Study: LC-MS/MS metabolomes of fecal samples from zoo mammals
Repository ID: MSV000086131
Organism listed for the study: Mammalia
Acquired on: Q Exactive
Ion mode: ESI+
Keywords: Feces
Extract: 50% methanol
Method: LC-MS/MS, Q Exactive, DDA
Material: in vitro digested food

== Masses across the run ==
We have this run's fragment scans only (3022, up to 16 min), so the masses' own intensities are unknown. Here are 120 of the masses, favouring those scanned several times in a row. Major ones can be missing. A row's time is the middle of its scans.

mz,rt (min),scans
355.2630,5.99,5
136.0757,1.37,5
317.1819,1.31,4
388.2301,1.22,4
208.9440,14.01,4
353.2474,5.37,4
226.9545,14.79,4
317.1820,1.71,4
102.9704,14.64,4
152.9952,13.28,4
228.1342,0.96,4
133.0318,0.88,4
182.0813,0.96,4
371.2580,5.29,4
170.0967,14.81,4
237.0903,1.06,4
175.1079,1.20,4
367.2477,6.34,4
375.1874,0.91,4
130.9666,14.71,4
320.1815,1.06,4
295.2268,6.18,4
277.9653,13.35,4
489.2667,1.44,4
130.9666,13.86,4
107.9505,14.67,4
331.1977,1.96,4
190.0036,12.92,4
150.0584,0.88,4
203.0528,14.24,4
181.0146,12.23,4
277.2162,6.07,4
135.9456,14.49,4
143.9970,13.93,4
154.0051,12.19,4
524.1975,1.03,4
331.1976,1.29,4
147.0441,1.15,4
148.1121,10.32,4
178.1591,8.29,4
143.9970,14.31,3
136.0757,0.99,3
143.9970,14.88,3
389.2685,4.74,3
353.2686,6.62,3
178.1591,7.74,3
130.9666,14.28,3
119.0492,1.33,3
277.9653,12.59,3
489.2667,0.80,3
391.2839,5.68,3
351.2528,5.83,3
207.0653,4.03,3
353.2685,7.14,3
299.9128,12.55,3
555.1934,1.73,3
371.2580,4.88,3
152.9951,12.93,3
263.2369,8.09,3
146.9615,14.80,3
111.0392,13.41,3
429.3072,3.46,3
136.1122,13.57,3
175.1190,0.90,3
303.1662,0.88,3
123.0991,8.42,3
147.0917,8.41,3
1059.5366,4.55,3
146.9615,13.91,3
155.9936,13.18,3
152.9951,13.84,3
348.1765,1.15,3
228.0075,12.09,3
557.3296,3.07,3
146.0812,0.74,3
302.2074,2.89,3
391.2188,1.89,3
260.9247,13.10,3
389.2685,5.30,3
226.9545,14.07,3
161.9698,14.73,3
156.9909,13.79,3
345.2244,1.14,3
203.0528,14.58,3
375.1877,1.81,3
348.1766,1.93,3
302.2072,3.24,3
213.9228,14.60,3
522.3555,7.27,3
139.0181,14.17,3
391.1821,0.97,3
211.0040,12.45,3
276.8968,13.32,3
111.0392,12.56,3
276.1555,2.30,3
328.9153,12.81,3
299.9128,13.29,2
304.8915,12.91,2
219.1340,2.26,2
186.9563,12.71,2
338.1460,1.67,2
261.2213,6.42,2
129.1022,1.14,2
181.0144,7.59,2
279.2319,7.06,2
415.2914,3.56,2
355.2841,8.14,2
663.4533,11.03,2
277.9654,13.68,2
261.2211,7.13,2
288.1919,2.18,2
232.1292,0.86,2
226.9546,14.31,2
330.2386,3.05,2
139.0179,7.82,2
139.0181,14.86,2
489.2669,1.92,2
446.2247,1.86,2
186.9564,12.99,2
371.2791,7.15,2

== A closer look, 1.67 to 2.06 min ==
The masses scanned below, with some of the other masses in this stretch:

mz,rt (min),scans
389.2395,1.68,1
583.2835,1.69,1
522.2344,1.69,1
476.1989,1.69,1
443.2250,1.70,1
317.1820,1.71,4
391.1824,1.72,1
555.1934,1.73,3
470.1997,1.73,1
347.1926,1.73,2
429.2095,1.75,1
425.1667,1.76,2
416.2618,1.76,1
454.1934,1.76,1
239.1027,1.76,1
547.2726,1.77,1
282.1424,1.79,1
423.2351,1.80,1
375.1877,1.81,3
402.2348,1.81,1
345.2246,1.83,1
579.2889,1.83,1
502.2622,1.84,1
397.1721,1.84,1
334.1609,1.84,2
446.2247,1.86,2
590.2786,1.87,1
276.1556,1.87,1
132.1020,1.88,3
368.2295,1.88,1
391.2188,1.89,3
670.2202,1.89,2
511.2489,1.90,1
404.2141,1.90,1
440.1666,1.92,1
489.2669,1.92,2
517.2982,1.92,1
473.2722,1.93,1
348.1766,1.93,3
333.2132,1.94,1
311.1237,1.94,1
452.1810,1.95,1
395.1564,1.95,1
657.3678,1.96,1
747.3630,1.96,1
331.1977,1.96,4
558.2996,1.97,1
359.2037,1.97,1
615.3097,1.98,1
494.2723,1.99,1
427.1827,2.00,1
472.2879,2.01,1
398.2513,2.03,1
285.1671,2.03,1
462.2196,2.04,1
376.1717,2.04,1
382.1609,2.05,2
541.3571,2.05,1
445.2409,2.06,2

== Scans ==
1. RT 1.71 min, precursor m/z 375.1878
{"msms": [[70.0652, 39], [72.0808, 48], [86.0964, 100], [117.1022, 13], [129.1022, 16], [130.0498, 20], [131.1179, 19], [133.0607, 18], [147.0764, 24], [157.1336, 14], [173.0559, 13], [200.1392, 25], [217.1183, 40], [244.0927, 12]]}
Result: Tentatively Leu-Asp-Gln, CC(C)CC(N)C(=O)NC(CC(=O)O)C(=O)NC(CCC(N)=O)C(=O)O or a related isomer (C15H26N4O7, [M+H]+).
Fragment ions: 244.0927 C9H14N3O5+ (C6H13NO2 lost) | 217.1183 C9H17N2O4+ (C6H10N2O3 lost) | 200.1392 C9H18N3O2+ (C6H9NO5 lost) | 173.0559 C6H9N2O4+ | 157.1336 C8H17N2O+ | 147.0764 C5H11N2O3+ | 133.0607 C4H9N2O3+ | 131.1179 C6H15N2O+ | 130.0498 C5H8NO3+ | 129.1022 C6H13N2O+ | 117.1022 C5H13N2O+ | 86.0964 C5H12N+ | 72.0808 C4H10N+ | 70.0652 C4H8N+

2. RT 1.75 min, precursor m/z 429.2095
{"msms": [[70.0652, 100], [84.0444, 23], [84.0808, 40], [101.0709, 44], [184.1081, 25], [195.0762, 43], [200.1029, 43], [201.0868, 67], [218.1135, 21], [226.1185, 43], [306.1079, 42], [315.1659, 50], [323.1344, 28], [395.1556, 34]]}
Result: Ion C17H29N6O7+, likely [M+H]+ of C17H28N6O7; structure open.
Structure candidates for C17H28N6O7 [M+H]+, most likely first: CC(NC(=O)C(CCC(N)=O)NC(=O)C1CCCN1C(=O)C(N)CC(N)=O)C(=O)O (in silico), p=0.18 | not listed, p=0.82
Fragment ions: 323.1344 C14H19N4O5+ (C3H10N2O2 lost) | 315.1659 C13H23N4O5+ (C4H6N2O2 lost) | 306.1079 C14H16N3O5+ | 226.1185 C10H16N3O3+ | 218.1135 C8H16N3O4+ | 201.0868 C8H13N2O4+ | 200.1029 C8H14N3O3+ | 195.0762 C9H11N2O3+ | 184.1081 C8H14N3O2+ | 101.0709 C4H9N2O+ | 84.0808 C5H10N+ | 84.0444 C4H6NO+ | 70.0652 C4H8N+

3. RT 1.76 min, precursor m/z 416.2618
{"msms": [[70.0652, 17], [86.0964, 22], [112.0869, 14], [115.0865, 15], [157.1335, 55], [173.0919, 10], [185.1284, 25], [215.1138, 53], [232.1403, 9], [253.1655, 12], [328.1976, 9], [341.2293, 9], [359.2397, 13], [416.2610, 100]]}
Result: Tentative composition C17H34N7O5+.
Fragment ions: 416.2610 C17H34N7O5+ (precursor) | 359.2397 C15H31N6O4+ (C2H3NO lost) | 341.2293 C15H29N6O3+ (C2H5NO2 lost) | 328.1976 C14H26N5O4+ (C3H8N2O lost) | 253.1655 C12H21N4O2+ (C5H13N3O3 lost) | 232.1403 C8H18N5O3+ (C9H16N2O2 lost) | 215.1138 C8H15N4O3+ | 185.1284 C9H17N2O2+ | 173.0919 C7H13N2O3+ | 157.1335 C8H17N2O+ | 115.0865 C5H11N2O+ | 112.0869 C5H10N3+ | 86.0964 C5H12N+ | 70.0652 C4H8N+

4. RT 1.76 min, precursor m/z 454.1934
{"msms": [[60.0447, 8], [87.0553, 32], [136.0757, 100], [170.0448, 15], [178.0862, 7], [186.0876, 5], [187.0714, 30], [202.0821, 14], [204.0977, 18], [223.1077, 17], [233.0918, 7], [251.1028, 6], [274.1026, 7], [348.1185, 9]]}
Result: Ion C19H28N5O8+, likely [M+H]+ of C19H27N5O8; structure open. Likely class: Polypeptides.
Structure candidates for C19H27N5O8 [M+H]+, most likely first: CC(NC(=O)C(CC(N)=O)NC(=O)C(CO)NC(=O)C(N)Cc1ccc(O)cc1)C(=O)O (in silico), p=0.22 | not listed, p=0.78
Fragment ions: 348.1185 C16H18N3O6+ (C3H10N2O2 lost) | 274.1026 C10H16N3O6+ (C9H12N2O2 lost) | 251.1028 C12H15N2O4+ | 233.0918 C12H13N2O3+ | 223.1077 C11H15N2O3+ | 204.0977 C7H14N3O4+ | 202.0821 C7H12N3O4+ | 187.0714 C7H11N2O4+ | 186.0876 C7H12N3O3+ | 178.0862 C10H12NO2+ | 170.0448 C7H8NO4+ | 136.0757 C8H10NO+ | 87.0553 C3H7N2O+ | 60.0447 C2H6NO+

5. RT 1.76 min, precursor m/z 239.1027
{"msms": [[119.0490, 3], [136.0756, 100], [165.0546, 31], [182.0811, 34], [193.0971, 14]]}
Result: Level 2: Gly-Tyr | C11H14N2O4 | [M+H]+ | c1cc(CC(N=C(O)CN)C(=O)O)ccc1O.
Fragment ions: 193.0971 C10H13N2O2+ (CH2O2 lost) | 182.0811 C9H12NO3+ (C2H3NO lost) | 165.0546 C9H9O3+ (*C(Cc1ccc(O)cc1)C(=O)O) | 136.0756 C8H10NO+ tyrosine immonium | 119.0490 C8H7O+ (C3H8N2O3 lost)

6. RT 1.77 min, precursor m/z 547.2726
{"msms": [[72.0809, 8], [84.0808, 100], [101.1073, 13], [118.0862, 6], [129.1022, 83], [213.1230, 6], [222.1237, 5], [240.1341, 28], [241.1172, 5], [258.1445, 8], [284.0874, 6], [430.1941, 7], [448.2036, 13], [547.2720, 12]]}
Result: Ion C22H39N6O10+, likely [M+H]+ of C22H38N6O10; structure open. Likely class: Carboxylic acids and derivatives.
Structure candidates for C22H38N6O10 [M+H]+, most likely first: CC(C)C(NC(=O)C(CC(=O)O)NC(=O)CNC(=O)C(CCC(=O)O)NC(=O)C(N)CCCCN)C(=O)O (in silico), p=0.15 | not listed, p=0.85
Fragment ions: 547.2720 C22H39N6O10+ (precursor) | 448.2036 C17H30N5O9+ (C5H9NO lost) | 430.1941 C17H28N5O8+ (C5H11NO2 lost) | 284.0874 C11H14N3O6+ | 258.1445 C11H20N3O4+ | 240.1341 C11H18N3O3+ | 222.1237 C11H16N3O2+ | 213.1230 C10H17N2O3+ | 129.1022 C6H13N2O+ | 118.0862 C5H12NO2+ | 101.1073 C5H13N2+ | 84.0808 C5H10N+ | 72.0809 C4H10N+

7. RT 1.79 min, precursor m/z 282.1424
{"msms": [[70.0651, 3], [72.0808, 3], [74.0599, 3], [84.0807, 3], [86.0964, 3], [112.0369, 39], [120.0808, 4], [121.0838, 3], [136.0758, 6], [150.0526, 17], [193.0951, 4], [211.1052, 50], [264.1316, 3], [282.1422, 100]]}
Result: Tentatively Val-Ala-Ala, CC(NC(=O)C(C)NC(=O)C(N)C(C)C)C(=O)O or a related isomer (C11H21N3O4, [M+Na]+).
Structure candidates for C11H21N3O4 [M+Na]+, most likely first: Val-Ala-Ala, CC(NC(=O)C(C)NC(=O)C(N)C(C)C)C(=O)O, p=0.41 | Ala-Val-Ala, CC(N)C(=O)NC(C(=O)NC(C)C(=O)O)C(C)C, p=0.05 | not listed, p=0.54
Fragment ions: 282.1422 C11H21N3NaO4+ (precursor) | 264.1316 C11H19N3NaO3+ (H2O lost) | 211.1052 C8H16N2NaO3+ (C3H5NO lost) | 193.0951 C8H14N2NaO2+ (C3H7NO2 lost) | 150.0526 C6H9NNaO2+ (C5H12N2O2 lost) | 136.0758 C8H10NO+ | 120.0808 C8H10N+ | 112.0369 C3H7NNaO2+ (C8H14N2O2 lost) | 86.0964 C5H12N+ (C6H9N2NaO4 lost) | 84.0807 C5H10N+ (C6H11N2NaO4 lost) | 74.0599 C3H8NO+ | 72.0808 C4H10N+ | 70.0651 C4H8N+

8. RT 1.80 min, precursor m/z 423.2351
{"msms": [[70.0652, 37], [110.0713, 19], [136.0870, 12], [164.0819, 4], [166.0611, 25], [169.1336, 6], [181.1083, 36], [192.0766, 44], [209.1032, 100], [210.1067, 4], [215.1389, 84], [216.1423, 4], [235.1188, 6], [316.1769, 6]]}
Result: Ion C19H31N6O5+, likely [M+H]+ of C19H30N6O5; structure open.
Structure candidates for C19H30N6O5 [M+H]+, most likely first: CC(N)C(=O)NC(Cc1cnc[nH]1)C(=O)N1CCCC1C(=O)NC(C(=O)O)C(C)C (in silico), p=0.22 | not listed, p=0.78
Fragment ions: 316.1769 C16H22N5O2+ (C3H9NO3 lost) | 235.1188 C11H15N4O2+ (C8H16N2O3 lost) | 215.1389 C10H19N2O3+ | 209.1032 C9H13N4O2+ | 192.0766 C9H10N3O2+ | 181.1083 C8H13N4O+ | 169.1336 C9H17N2O+ | 166.0611 C7H8N3O2+ | 164.0819 C8H10N3O+ | 136.0870 C7H10N3+ | 110.0713 C5H8N3+ | 70.0652 C4H8N+

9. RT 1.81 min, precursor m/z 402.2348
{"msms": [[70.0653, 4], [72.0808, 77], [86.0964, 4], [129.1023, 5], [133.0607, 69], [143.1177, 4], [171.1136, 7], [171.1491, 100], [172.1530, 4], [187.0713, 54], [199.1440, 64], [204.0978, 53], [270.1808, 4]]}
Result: Tentative composition C17H32N5O6+.
Fragment ions: 270.1808 C13H24N3O3+ (C4H8N2O3 lost) | 204.0978 C7H14N3O4+ (C10H18N2O2 lost) | 199.1440 C10H19N2O2+ | 187.0713 C7H11N2O4+ | 171.1491 C9H19N2O+ | 171.1136 C8H15N2O2+ | 133.0607 C4H9N2O3+ | 129.1023 C6H13N2O+ | 86.0964 C5H12N+ | 72.0808 C4H10N+

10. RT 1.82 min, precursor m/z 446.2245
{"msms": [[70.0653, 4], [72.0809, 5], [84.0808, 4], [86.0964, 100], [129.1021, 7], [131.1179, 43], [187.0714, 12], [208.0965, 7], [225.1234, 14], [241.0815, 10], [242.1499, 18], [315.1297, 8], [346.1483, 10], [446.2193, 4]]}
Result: Ion C18H32N5O8+, likely [M+H]+ of C18H31N5O8; structure open.
Fragment ions: 446.2193 C18H32N5O8+ (precursor) | 346.1483 C13H22N4O7+• | 315.1297 C12H19N4O6+ (C6H13NO2 lost) | 242.1499 C11H20N3O3+ | 241.0815 C10H13N2O5+ | 225.1234 C11H17N2O3+ | 208.0965 C11H14NO3+ | 187.0714 C7H11N2O4+ | 131.1179 C6H15N2O+ | 129.1021 C6H13N2O+ | 86.0964 C5H12N+ | 84.0808 C5H10N+ | 72.0809 C4H10N+

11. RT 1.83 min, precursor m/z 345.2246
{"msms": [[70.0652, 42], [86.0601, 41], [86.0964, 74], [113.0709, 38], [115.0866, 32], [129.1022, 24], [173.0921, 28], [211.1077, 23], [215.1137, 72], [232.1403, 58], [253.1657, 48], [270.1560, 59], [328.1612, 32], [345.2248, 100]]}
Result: Tentatively Ile-Arg-Gly, CCC(C)C(N)C(=O)NC(CCCN=C(N)N)C(=O)NCC(=O)O or a related isomer (C14H28N6O4, [M+H]+).
Structure candidates for C14H28N6O4 [M+H]+, most likely first: Ile-Arg-Gly, CCC(C)C(N)C(=O)NC(CCCN=C(N)N)C(=O)NCC(=O)O, p=0.13 | Leu-Arg-Gly, CC(C)CC(N)C(=O)NC(CCCN=C(N)N)C(=O)NCC(=O)O, p=0.09 | not listed, p=0.78
Fragment ions: 345.2248 C14H29N6O4+ (precursor) | 270.1560 C11H20N5O3+ (C3H9NO lost) | 253.1657 C12H21N4O2+ (C2H8N2O2 lost) | 232.1403 C8H18N5O3+ (C6H11NO lost) | 215.1137 C8H15N4O3+ (C6H14N2O lost) | 211.1077 C10H15N2O3+ (C4H14N4O lost) | 173.0921 C7H13N2O3+ (C7H16N4O lost) | 129.1022 C6H13N2O+ | 115.0866 C5H11N2O+ | 113.0709 C5H9N2O+ | 86.0964 C5H12N+ | 86.0601 C4H8NO+ | 70.0652 C4H8N+

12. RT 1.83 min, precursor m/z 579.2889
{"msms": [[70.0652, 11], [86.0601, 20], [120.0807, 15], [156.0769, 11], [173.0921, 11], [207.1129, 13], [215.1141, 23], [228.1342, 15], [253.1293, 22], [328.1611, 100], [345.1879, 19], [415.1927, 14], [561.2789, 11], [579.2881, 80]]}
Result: Tentative composition C25H39N8O8+.
Fragment ions: 579.2881 C25H39N8O8+ (precursor) | 561.2789 C25H37N8O7+ (H2O lost) | 415.1927 C16H27N6O7+ (C9H12N2O lost) | 345.1879 C13H25N6O5+ | 328.1611 C13H22N5O5+ | 253.1293 C11H17N4O3+ | 228.1342 C10H18N3O3+ | 215.1141 C8H15N4O3+ | 207.1129 C11H15N2O2+ | 173.0921 C7H13N2O3+ | 156.0769 C6H10N3O2+ | 120.0807 C8H10N+ | 86.0601 C4H8NO+ | 70.0652 C4H8N+

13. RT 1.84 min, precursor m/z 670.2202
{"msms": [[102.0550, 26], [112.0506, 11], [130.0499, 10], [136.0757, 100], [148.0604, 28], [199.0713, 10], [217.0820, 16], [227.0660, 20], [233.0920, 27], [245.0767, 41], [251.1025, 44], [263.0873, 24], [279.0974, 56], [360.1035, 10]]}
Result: Ion C27H36N5O15+, likely [M+H]+ of C27H35N5O15; structure open.
Structure candidates for C27H35N5O15 [M+H]+, most likely first: NC(Cc1ccc(O)cc1)C(=O)NC(CC(=O)O)C(=O)NC(CCC(=O)O)C(=O)NC(CC(=O)O)C(=O)NC(CCC(=O)O)C(=O)O (in silico), p=0.18 | not listed, p=0.82
Fragment ions: 360.1035 C13H18N3O9+ | 279.0974 C13H15N2O5+ | 263.0873 C9H15N2O7+ | 251.1025 C12H15N2O4+ | 245.0767 C9H13N2O6+ | 233.0920 C12H13N2O3+ | 227.0660 C9H11N2O5+ | 217.0820 C8H13N2O5+ | 199.0713 C8H11N2O4+ | 148.0604 C5H10NO4+ | 136.0757 C8H10NO+ | 130.0499 C5H8NO3+ | 112.0506 C4H6N3O+ | 102.0550 C4H8NO2+

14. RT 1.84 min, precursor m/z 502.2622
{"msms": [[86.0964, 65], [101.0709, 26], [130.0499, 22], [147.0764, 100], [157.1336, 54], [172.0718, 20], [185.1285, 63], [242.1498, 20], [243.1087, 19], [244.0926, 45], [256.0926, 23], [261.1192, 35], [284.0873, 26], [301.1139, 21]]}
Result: Tentative composition C20H36N7O8+. Likely class: Polypeptides.
Fragment ions: 301.1139 C11H17N4O6+ | 284.0873 C11H14N3O6+ | 261.1192 C9H17N4O5+ | 256.0926 C10H14N3O5+ | 244.0926 C9H14N3O5+ | 243.1087 C9H15N4O4+ | 242.1498 C11H20N3O3+ | 185.1285 C9H17N2O2+ | 172.0718 C6H10N3O3+ | 157.1336 C8H17N2O+ | 147.0764 C5H11N2O3+ | 130.0499 C5H8NO3+ | 101.0709 C4H9N2O+ | 86.0964 C5H12N+

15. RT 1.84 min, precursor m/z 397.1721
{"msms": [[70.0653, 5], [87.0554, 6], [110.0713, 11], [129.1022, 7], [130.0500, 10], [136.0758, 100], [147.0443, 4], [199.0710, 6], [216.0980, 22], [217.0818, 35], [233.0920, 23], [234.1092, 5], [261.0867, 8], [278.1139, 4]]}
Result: Tentatively Tyr-Asn-Thr, CC(O)C(NC(=O)C(CC(N)=O)NC(=O)C(N)Cc1ccc(O)cc1)C(=O)O or a related isomer (C17H24N4O7, [M+H]+).
Fragment ions: 278.1139 C13H16N3O4+ (C4H9NO3 lost) | 261.0867 C13H13N2O4+ (C4H12N2O3 lost) | 234.1092 C8H16N3O5+ (C9H9NO2 lost) | 233.0920 C12H13N2O3+ (C5H12N2O4 lost) | 217.0818 C8H13N2O5+ (C9H12N2O2 lost) | 216.0980 C8H14N3O4+ (C9H11NO3 lost) | 199.0710 C8H11N2O4+ (C9H14N2O3 lost) | 147.0443 C9H7O2+ | 136.0758 C8H10NO+ | 130.0500 C5H8NO3+ | 129.1022 C6H13N2O+ | 110.0713 C5H8N3+ | 87.0554 C3H7N2O+ | 70.0653 C4H8N+

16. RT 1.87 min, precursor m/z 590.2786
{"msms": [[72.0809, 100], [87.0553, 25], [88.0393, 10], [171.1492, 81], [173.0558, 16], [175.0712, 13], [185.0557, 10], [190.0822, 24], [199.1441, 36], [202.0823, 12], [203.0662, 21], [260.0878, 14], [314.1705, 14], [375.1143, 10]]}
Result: Small ions: 173.0558 C6H9N2O4+, 171.1492 C9H19N2O+, 88.0393 C3H6NO2+, 87.0553 C3H7N2O+, 72.0809 C4H10N+.

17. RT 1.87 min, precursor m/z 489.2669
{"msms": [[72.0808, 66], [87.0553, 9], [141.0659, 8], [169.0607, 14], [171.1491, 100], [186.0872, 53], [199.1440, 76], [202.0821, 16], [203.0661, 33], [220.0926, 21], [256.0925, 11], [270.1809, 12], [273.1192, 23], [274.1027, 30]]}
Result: Ion C20H37N6O8+, likely [M+H]+ of C20H36N6O8; structure open. Likely class: Carboxylic acids and derivatives.
Structure candidates for C20H36N6O8 [M+H]+, most likely first: CC(NC(=O)C(NC(=O)C(N)C(C)C)C(C)C)C(=O)NC(CC(N)=O)C(=O)NC(CO)C(=O)O (in silico), p=0.17 | not listed, p=0.83
Fragment ions: 274.1027 C10H16N3O6+ | 273.1192 C10H17N4O5+ | 270.1809 C13H24N3O3+ | 256.0925 C10H14N3O5+ | 220.0926 C7H14N3O5+ | 203.0661 C7H11N2O5+ | 202.0821 C7H12N3O4+ | 199.1440 C10H19N2O2+ | 186.0872 C7H12N3O3+ | 171.1491 C9H19N2O+ | 169.0607 C7H9N2O3+ | 141.0659 C6H9N2O2+ | 87.0553 C3H7N2O+ | 72.0808 C4H10N+

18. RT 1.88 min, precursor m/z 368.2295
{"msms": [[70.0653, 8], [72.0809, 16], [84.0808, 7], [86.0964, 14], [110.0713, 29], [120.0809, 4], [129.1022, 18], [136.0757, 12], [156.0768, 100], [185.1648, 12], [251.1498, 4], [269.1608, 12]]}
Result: Ion C17H30N5O4+, likely [M+H]+ of C17H29N5O4; structure open. Likely class: Polypeptides.
Fragment ions: 269.1608 C12H21N4O3+ (C5H9NO lost) | 251.1498 C12H19N4O2+ (C5H11NO2 lost) | 185.1648 C10H21N2O+ (C7H9N3O3 lost) | 156.0768 C6H10N3O2+ | 136.0757 C8H10NO+ | 129.1022 C6H13N2O+ | 120.0809 C8H10N+ | 110.0713 C5H8N3+ | 86.0964 C5H12N+ | 84.0808 C5H10N+ | 72.0809 C4H10N+ | 70.0653 C4H8N+

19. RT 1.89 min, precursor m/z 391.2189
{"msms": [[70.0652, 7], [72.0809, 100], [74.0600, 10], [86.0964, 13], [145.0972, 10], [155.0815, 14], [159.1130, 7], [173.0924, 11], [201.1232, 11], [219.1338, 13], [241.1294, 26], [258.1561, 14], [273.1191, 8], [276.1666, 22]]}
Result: Ion C16H31N4O7+, likely [M+H]+ of C16H30N4O7; structure open.
Fragment ions: 273.1191 C10H17N4O5+ (C6H14O2 lost) | 241.1294 C10H17N4O3+ (C6H14O4 lost) | 219.1338 C9H19N2O4+ (C7H12N2O3 lost) | 201.1232 C9H17N2O3+ (C7H14N2O4 lost) | 173.0924 C7H13N2O3+ | 159.1130 C7H15N2O2+ | 155.0815 C7H11N2O2+ | 145.0972 C6H13N2O2+ | 86.0964 C5H12N+ | 74.0600 C3H8NO+ | 72.0809 C4H10N+ | 70.0652 C4H8N+

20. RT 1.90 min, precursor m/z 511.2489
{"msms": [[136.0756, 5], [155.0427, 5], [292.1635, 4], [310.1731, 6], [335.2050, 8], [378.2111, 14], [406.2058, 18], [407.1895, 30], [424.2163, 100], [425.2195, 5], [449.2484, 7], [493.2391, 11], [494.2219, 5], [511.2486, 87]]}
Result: Appears at about the same time as scan 17, and the two masses fit one molecule, C20H36N6O8, as [M+H]+ there and [M+Na]+ here. That would make the ion C20H36N6NaO8+.
Fragment ions: 511.2486 C20H36N6NaO8+ (precursor) | 494.2219 C20H33N5NaO8+ (NH3 lost) | 493.2391 C20H34N6NaO7+ (H2O lost) | 449.2484 C19H34N6NaO5+ (CH2O3 lost) | 424.2163 C17H31N5NaO6+ (C3H5NO2 lost) | 406.2058 C17H29N5NaO5+ (C3H7NO3 lost) | 335.2050 C15H28N4NaO3+ (C5H8N2O5 lost) | 155.0427 C4H8N2NaO3+ | 136.0756 C8H10NO+

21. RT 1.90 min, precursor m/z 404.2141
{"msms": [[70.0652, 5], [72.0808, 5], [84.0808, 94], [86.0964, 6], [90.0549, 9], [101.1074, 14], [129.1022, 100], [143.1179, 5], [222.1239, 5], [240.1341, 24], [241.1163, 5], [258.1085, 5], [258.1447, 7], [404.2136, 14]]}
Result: Ion C16H30N5O7+, likely [M+H]+ of C16H29N5O7; structure open.
Structure candidates for C16H29N5O7 [M+H]+, most likely first: CC(NC(=O)CNC(=O)C(CCC(=O)O)NC(=O)C(N)CCCCN)C(=O)O (in silico), p=0.20 | not listed, p=0.80
Fragment ions: 404.2136 C16H30N5O7+ (precursor) | 258.1447 C11H20N3O4+ (C5H10N2O3 lost) | 258.1085 C10H16N3O5+ (C6H14N2O2 lost) | 240.1341 C11H18N3O3+ (C5H12N2O4 lost) | 222.1239 C11H16N3O2+ (C5H14N2O5 lost) | 143.1179 C7H15N2O+ | 129.1022 C6H13N2O+ | 101.1074 C5H13N2+ | 90.0549 C3H8NO2+ | 86.0964 C5H12N+ | 84.0808 C5H10N+ | 72.0808 C4H10N+ | 70.0652 C4H8N+

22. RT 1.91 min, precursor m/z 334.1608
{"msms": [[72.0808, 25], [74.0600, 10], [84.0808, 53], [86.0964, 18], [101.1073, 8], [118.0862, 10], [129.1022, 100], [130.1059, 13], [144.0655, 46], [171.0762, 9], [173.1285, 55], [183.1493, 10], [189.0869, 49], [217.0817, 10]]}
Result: Ion C13H24N3O7+, likely [M+H]+ of C13H23N3O7; structure open.
Structure candidates for C13H23N3O7 [M+H]+, most likely first: Asp-Thr-Val, CC(C)C(NC(=O)C(NC(=O)C(N)CC(=O)O)C(C)O)C(=O)O, p=0.06 | Thr-Asp-Val, CC(C)C(NC(=O)C(CC(=O)O)NC(=O)C(N)C(C)O)C(=O)O, p=0.05 | Ser-Glu-Val, CC(C)C(NC(=O)C(CCC(=O)O)NC(=O)C(N)CO)C(=O)O, p=0.04 | not listed, p=0.85
Fragment ions: 217.0817 C8H13N2O5+ (C5H11NO2 lost) | 189.0869 C7H13N2O4+ (C6H11NO3 lost) | 183.1493 C10H19N2O+ (C3H5NO6 lost) | 173.1285 C8H17N2O2+ (C5H7NO5 lost) | 171.0762 C7H11N2O3+ (C6H13NO4 lost) | 144.0655 C6H10NO3+ (C7H14N2O4 lost) | 129.1022 C6H13N2O+ | 118.0862 C5H12NO2+ | 101.1073 C5H13N2+ | 86.0964 C5H12N+ | 84.0808 C5H10N+ | 74.0600 C3H8NO+ | 72.0808 C4H10N+

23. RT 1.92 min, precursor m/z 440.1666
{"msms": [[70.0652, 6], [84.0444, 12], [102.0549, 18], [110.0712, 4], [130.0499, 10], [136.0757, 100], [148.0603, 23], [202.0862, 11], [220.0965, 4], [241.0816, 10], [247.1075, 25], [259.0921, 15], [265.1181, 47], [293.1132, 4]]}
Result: Ion C19H26N3O9+, likely [M+H]+ of C19H25N3O9; structure open.
Structure candidates for C19H25N3O9 [M+H]+, most likely first: Tyr-Glu-Glu, NC(Cc1ccc(O)cc1)C(=O)NC(CCC(=O)O)C(=O)NC(CCC(=O)O)C(=O)O, p=0.46 | not listed, p=0.54
Fragment ions: 293.1132 C14H17N2O5+ (C5H9NO4 lost) | 265.1181 C13H17N2O4+ (C6H9NO5 lost) | 259.0921 C10H15N2O6+ (C9H11NO3 lost) | 247.1075 C13H15N2O3+ (C6H11NO6 lost) | 241.0816 C10H13N2O5+ (C9H13NO4 lost) | 202.0862 C12H12NO2+ | 148.0603 C5H10NO4+ | 136.0757 C8H10NO+ | 130.0499 C5H8NO3+ | 110.0712 C5H8N3+ | 102.0549 C4H8NO2+ | 84.0444 C4H6NO+ | 70.0652 C4H8N+

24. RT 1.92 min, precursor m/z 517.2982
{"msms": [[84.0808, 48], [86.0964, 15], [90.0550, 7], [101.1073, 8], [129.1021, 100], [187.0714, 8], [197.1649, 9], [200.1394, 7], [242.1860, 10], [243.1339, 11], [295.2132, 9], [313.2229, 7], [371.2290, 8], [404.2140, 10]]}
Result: Ion C22H41N6O8+, likely [M+H]+ of C22H40N6O8; structure open.
Fragment ions: 404.2140 C16H30N5O7+ (C6H11NO lost) | 371.2290 C17H31N4O5+ (C5H10N2O3 lost) | 313.2229 C15H29N4O3+ | 295.2132 C15H27N4O2+ | 243.1339 C11H19N2O4+ | 242.1860 C12H24N3O2+ | 200.1394 C9H18N3O2+ | 197.1649 C11H21N2O+ | 187.0714 C7H11N2O4+ | 129.1021 C6H13N2O+ | 101.1073 C5H13N2+ | 90.0550 C3H8NO2+ | 86.0964 C5H12N+ | 84.0808 C5H10N+

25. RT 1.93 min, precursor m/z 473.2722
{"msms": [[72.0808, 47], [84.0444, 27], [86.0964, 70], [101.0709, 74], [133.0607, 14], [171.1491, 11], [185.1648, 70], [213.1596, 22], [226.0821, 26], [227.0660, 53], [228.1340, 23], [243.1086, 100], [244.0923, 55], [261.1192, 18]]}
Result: Ion C20H37N6O7+, likely [M+H]+ of C20H36N6O7; structure open. Likely class: Polypeptides.
Fragment ions: 261.1192 C9H17N4O5+ | 244.0923 C9H14N3O5+ | 243.1086 C9H15N4O4+ | 228.1340 C10H18N3O3+ | 227.0660 C9H11N2O5+ | 226.0821 C9H12N3O4+ | 213.1596 C11H21N2O2+ | 185.1648 C10H21N2O+ | 171.1491 C9H19N2O+ | 133.0607 C4H9N2O3+ | 101.0709 C4H9N2O+ | 86.0964 C5H12N+ | 84.0444 C4H6NO+ | 72.0808 C4H10N+

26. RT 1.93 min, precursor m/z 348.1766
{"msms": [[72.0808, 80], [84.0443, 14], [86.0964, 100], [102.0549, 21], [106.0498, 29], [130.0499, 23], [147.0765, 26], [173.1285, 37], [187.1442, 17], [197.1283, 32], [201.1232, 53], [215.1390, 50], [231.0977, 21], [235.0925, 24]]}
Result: Ion C14H26N3O7+, likely [M+H]+ of C14H25N3O7; structure open. Likely class: Polypeptides.
Fragment ions: 235.0925 C8H15N2O6+ (C6H11NO lost) | 231.0977 C9H15N2O5+ (C5H11NO2 lost) | 215.1390 C10H19N2O3+ (C4H7NO4 lost) | 201.1232 C9H17N2O3+ (C5H9NO4 lost) | 197.1283 C10H17N2O2+ (C4H9NO5 lost) | 187.1442 C9H19N2O2+ (C5H7NO5 lost) | 173.1285 C8H17N2O2+ (C6H9NO5 lost) | 147.0765 C5H11N2O3+ | 130.0499 C5H8NO3+ | 106.0498 C3H8NO3+ | 102.0549 C4H8NO2+ | 86.0964 C5H12N+ | 84.0443 C4H6NO+ | 72.0808 C4H10N+

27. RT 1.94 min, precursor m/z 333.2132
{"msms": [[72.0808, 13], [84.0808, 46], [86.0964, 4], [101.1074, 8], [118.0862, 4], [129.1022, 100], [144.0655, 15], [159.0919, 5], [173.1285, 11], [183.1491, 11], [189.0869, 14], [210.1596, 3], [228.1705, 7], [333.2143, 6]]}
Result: Tentatively Lys-Val-Ser, CC(C)C(NC(=O)C(N)CCCCN)C(=O)NC(CO)C(=O)O or a related isomer (C14H28N4O5, [M+H]+). Likely class: Polypeptides.
Fragment ions: 333.2143 C14H29N4O5+ (precursor) | 228.1705 C11H22N3O2+ (C3H7NO3 lost) | 189.0869 C7H13N2O4+ (C7H16N2O lost) | 183.1491 C10H19N2O+ (C4H10N2O4 lost) | 173.1285 C8H17N2O2+ (C6H12N2O3 lost) | 159.0919 C10H11N2+ | 144.0655 C6H10NO3+ (C8H19N3O2 lost) | 129.1022 C6H13N2O+ | 101.1074 C5H13N2+ | 86.0964 C5H12N+ | 84.0808 C5H10N+ | 72.0808 C4H10N+

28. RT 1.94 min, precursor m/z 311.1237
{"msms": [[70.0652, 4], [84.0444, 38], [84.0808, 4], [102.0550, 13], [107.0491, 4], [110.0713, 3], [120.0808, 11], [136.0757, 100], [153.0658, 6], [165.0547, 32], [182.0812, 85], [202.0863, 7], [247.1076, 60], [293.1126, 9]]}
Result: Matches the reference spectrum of alpha-Glutamyl-Tyrosine. Formula C14H18N2O6, ion [M+H]+, structure NC(CCC(=O)O)C(O)=NC(Cc1ccc(O)cc1)C(=O)O. Stereochemistry is not determined. (Organic acids and derivatives / Carboxylic acids and derivatives).
Fragment ions: 293.1126 C14H17N2O5+ (H2O lost) | 247.1076 C13H15N2O3+ (CH2O2 + H2O lost) | 202.0863 C12H12NO2+ (C2H7NO4 lost) | 182.0812 C9H12NO3+ (C5H7NO3 lost) | 165.0547 C9H9O3+ (*C(Cc1ccc(O)cc1)C(=O)O) | 153.0658 C7H9N2O2+ (C7H10O4 lost) | 136.0757 C8H10NO+ tyrosine immonium | 102.0550 C4H8NO2+ (*C(N)CCC(=O)O) | 84.0444 C4H6NO+

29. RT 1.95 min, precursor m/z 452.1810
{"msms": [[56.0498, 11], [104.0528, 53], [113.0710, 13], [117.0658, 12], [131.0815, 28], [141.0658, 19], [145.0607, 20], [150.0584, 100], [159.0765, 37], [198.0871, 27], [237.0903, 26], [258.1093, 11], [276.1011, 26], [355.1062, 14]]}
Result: Ion C16H30N5O8S+, likely [M+H]+ of C16H29N5O8S; structure open. Likely class: Polypeptides.
Fragment ions: 355.1062 C14H19N4O5S+ | 276.1011 C10H18N3O4S+ (C6H12N2O4 lost) | 258.1093 C10H16N3O5+ (C6H14N2O3S lost) | 198.0871 C8H12N3O3+ | 159.0765 C6H11N2O3+ | 150.0584 C5H12NO2S+ | 145.0607 C5H9N2O3+ | 141.0658 C6H9N2O2+ | 131.0815 C5H11N2O2+ | 117.0658 C4H9N2O2+ | 113.0710 C5H9N2O+ | 104.0528 C4H10NS+ | 56.0498 C3H6N+

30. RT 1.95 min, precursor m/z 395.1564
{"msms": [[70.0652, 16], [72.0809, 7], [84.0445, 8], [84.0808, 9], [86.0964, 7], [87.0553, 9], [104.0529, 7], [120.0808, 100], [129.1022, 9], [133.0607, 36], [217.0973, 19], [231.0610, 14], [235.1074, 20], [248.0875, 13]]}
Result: Tentatively Phe-Asp-Asn, NC(=O)CC(NC(=O)C(CC(=O)O)NC(=O)C(N)Cc1ccccc1)C(=O)O or a related isomer (C17H22N4O7, [M+H]+). Likely class: Polypeptides.
Fragment ions: 248.0875 C8H14N3O6+ (C9H9NO lost) | 235.1074 C12H15N2O3+ (C5H8N2O4 lost) | 231.0610 C8H11N2O6+ (C9H12N2O lost) | 217.0973 C12H13N2O2+ (C5H10N2O5 lost) | 133.0607 C4H9N2O3+ | 129.1022 C6H13N2O+ | 120.0808 C8H10N+ | 87.0553 C3H7N2O+ | 86.0964 C5H12N+ | 84.0808 C5H10N+ | 84.0445 C4H6NO+ | 72.0809 C4H10N+ | 70.0652 C4H8N+

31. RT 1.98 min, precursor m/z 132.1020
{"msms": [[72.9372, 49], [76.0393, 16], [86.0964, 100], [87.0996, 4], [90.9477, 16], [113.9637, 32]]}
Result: Tentatively Isoleucine, CCC(C)C(N)C(=O)O or a related isomer (C6H13NO2, [M+H]+). Likely class: Carboxylic acids and derivatives.
Fragment ions: 86.0964 C5H12N+ (CH2O2 lost) | 76.0393 C2H6NO2+ (C4H8 lost)

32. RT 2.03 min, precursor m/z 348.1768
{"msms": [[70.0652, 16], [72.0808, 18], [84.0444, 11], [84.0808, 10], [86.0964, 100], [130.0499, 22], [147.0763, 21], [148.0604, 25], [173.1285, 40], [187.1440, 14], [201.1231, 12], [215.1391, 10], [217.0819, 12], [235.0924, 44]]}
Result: Ion C14H26N3O7+, likely [M+H]+ of C14H25N3O7; structure open. Likely class: Polypeptides.
Structure candidates for C14H25N3O7 [M+H]+, most likely first: Leu-Ser-Glu, CC(C)CC(N)C(=O)NC(CO)C(=O)NC(CCC(=O)O)C(=O)O, p=0.14 | not listed, p=0.86
Fragment ions: 235.0924 C8H15N2O6+ (C6H11NO lost) | 217.0819 C8H13N2O5+ (C6H13NO2 lost) | 215.1391 C10H19N2O3+ (C4H7NO4 lost) | 201.1231 C9H17N2O3+ (C5H9NO4 lost) | 187.1440 C9H19N2O2+ (C5H7NO5 lost) | 173.1285 C8H17N2O2+ (C6H9NO5 lost) | 148.0604 C5H10NO4+ | 147.0763 C5H11N2O3+ | 130.0499 C5H8NO3+ | 86.0964 C5H12N+ | 84.0808 C5H10N+ | 84.0444 C4H6NO+ | 72.0808 C4H10N+ | 70.0652 C4H8N+

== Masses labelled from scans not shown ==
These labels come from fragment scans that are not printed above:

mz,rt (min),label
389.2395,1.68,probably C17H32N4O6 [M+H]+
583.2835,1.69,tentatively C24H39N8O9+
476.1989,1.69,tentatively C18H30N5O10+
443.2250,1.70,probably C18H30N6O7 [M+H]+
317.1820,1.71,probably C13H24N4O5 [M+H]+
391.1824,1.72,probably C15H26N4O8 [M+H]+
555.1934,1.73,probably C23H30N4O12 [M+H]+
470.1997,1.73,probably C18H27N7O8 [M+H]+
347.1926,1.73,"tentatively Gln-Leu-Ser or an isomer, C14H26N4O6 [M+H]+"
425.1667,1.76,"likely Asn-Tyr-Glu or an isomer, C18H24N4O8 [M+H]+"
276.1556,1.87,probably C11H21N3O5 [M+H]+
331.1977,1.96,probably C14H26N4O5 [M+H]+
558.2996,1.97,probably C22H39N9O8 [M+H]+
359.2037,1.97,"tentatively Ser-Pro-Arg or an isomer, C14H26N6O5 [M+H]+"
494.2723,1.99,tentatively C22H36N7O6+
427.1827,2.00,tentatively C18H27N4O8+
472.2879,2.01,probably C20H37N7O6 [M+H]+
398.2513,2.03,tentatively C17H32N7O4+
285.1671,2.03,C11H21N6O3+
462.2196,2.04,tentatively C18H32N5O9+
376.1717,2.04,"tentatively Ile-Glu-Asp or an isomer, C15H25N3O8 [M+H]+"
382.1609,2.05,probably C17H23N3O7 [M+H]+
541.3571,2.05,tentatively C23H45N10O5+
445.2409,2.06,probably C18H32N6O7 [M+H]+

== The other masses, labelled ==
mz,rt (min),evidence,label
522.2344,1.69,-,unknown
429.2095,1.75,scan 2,probably C17H28N6O7 [M+H]+
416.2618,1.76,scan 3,tentatively C17H34N7O5+
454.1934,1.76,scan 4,probably C19H27N5O8 [M+H]+
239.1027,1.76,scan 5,"putatively Gly-Tyr, C11H14N2O4 [M+H]+"
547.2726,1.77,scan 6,probably C22H38N6O10 [M+H]+
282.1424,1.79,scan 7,"tentatively Val-Ala-Ala or an isomer, C11H21N3O4 [M+Na]+"
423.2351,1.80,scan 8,probably C19H30N6O5 [M+H]+
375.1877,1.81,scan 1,"tentatively Leu-Asp-Gln or an isomer, C15H26N4O7 [M+H]+"
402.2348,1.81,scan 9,tentatively C17H32N5O6+
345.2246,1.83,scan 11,"tentatively Ile-Arg-Gly or an isomer, C14H28N6O4 [M+H]+"
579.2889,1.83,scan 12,tentatively C25H39N8O8+
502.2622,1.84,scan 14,tentatively C20H36N7O8+
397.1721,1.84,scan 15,"tentatively Tyr-Asn-Thr or an isomer, C17H24N4O7 [M+H]+"
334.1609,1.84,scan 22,probably C13H23N3O7 [M+H]+
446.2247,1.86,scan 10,probably C18H31N5O8 [M+H]+
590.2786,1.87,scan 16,unknown
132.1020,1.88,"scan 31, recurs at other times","tentatively Isoleucine or an isomer, C6H13NO2 [M+H]+ (perhaps background, or a peak's tail)"
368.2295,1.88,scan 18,probably C17H29N5O4 [M+H]+
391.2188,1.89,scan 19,probably C16H30N4O7 [M+H]+
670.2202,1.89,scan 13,probably C27H35N5O15 [M+H]+
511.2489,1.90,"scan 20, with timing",probably [M+Na]+ of the molecule that gives 489.2669 (C20H36N6O8)
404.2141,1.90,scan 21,probably C16H29N5O7 [M+H]+
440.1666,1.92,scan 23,probably C19H25N3O9 [M+H]+
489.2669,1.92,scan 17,probably C20H36N6O8 [M+H]+
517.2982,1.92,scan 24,probably C22H40N6O8 [M+H]+
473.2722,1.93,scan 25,probably C20H36N6O7 [M+H]+
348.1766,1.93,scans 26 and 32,probably C14H25N3O7 [M+H]+
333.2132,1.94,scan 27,"tentatively Lys-Val-Ser or an isomer, C14H28N4O5 [M+H]+"
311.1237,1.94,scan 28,"putatively alpha-Glutamyl-Tyrosine, C14H18N2O6 [M+H]+"
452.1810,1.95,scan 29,probably C16H29N5O8S [M+H]+
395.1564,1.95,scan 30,"tentatively Phe-Asp-Asn or an isomer, C17H22N4O7 [M+H]+"
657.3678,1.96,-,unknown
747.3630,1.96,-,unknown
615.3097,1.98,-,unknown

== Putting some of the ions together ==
- At 1.92 min, 2 masses probably come from one molecule, C20H36N6O8: 489.2669 [M+H]+ and 511.2489 [M+Na]+.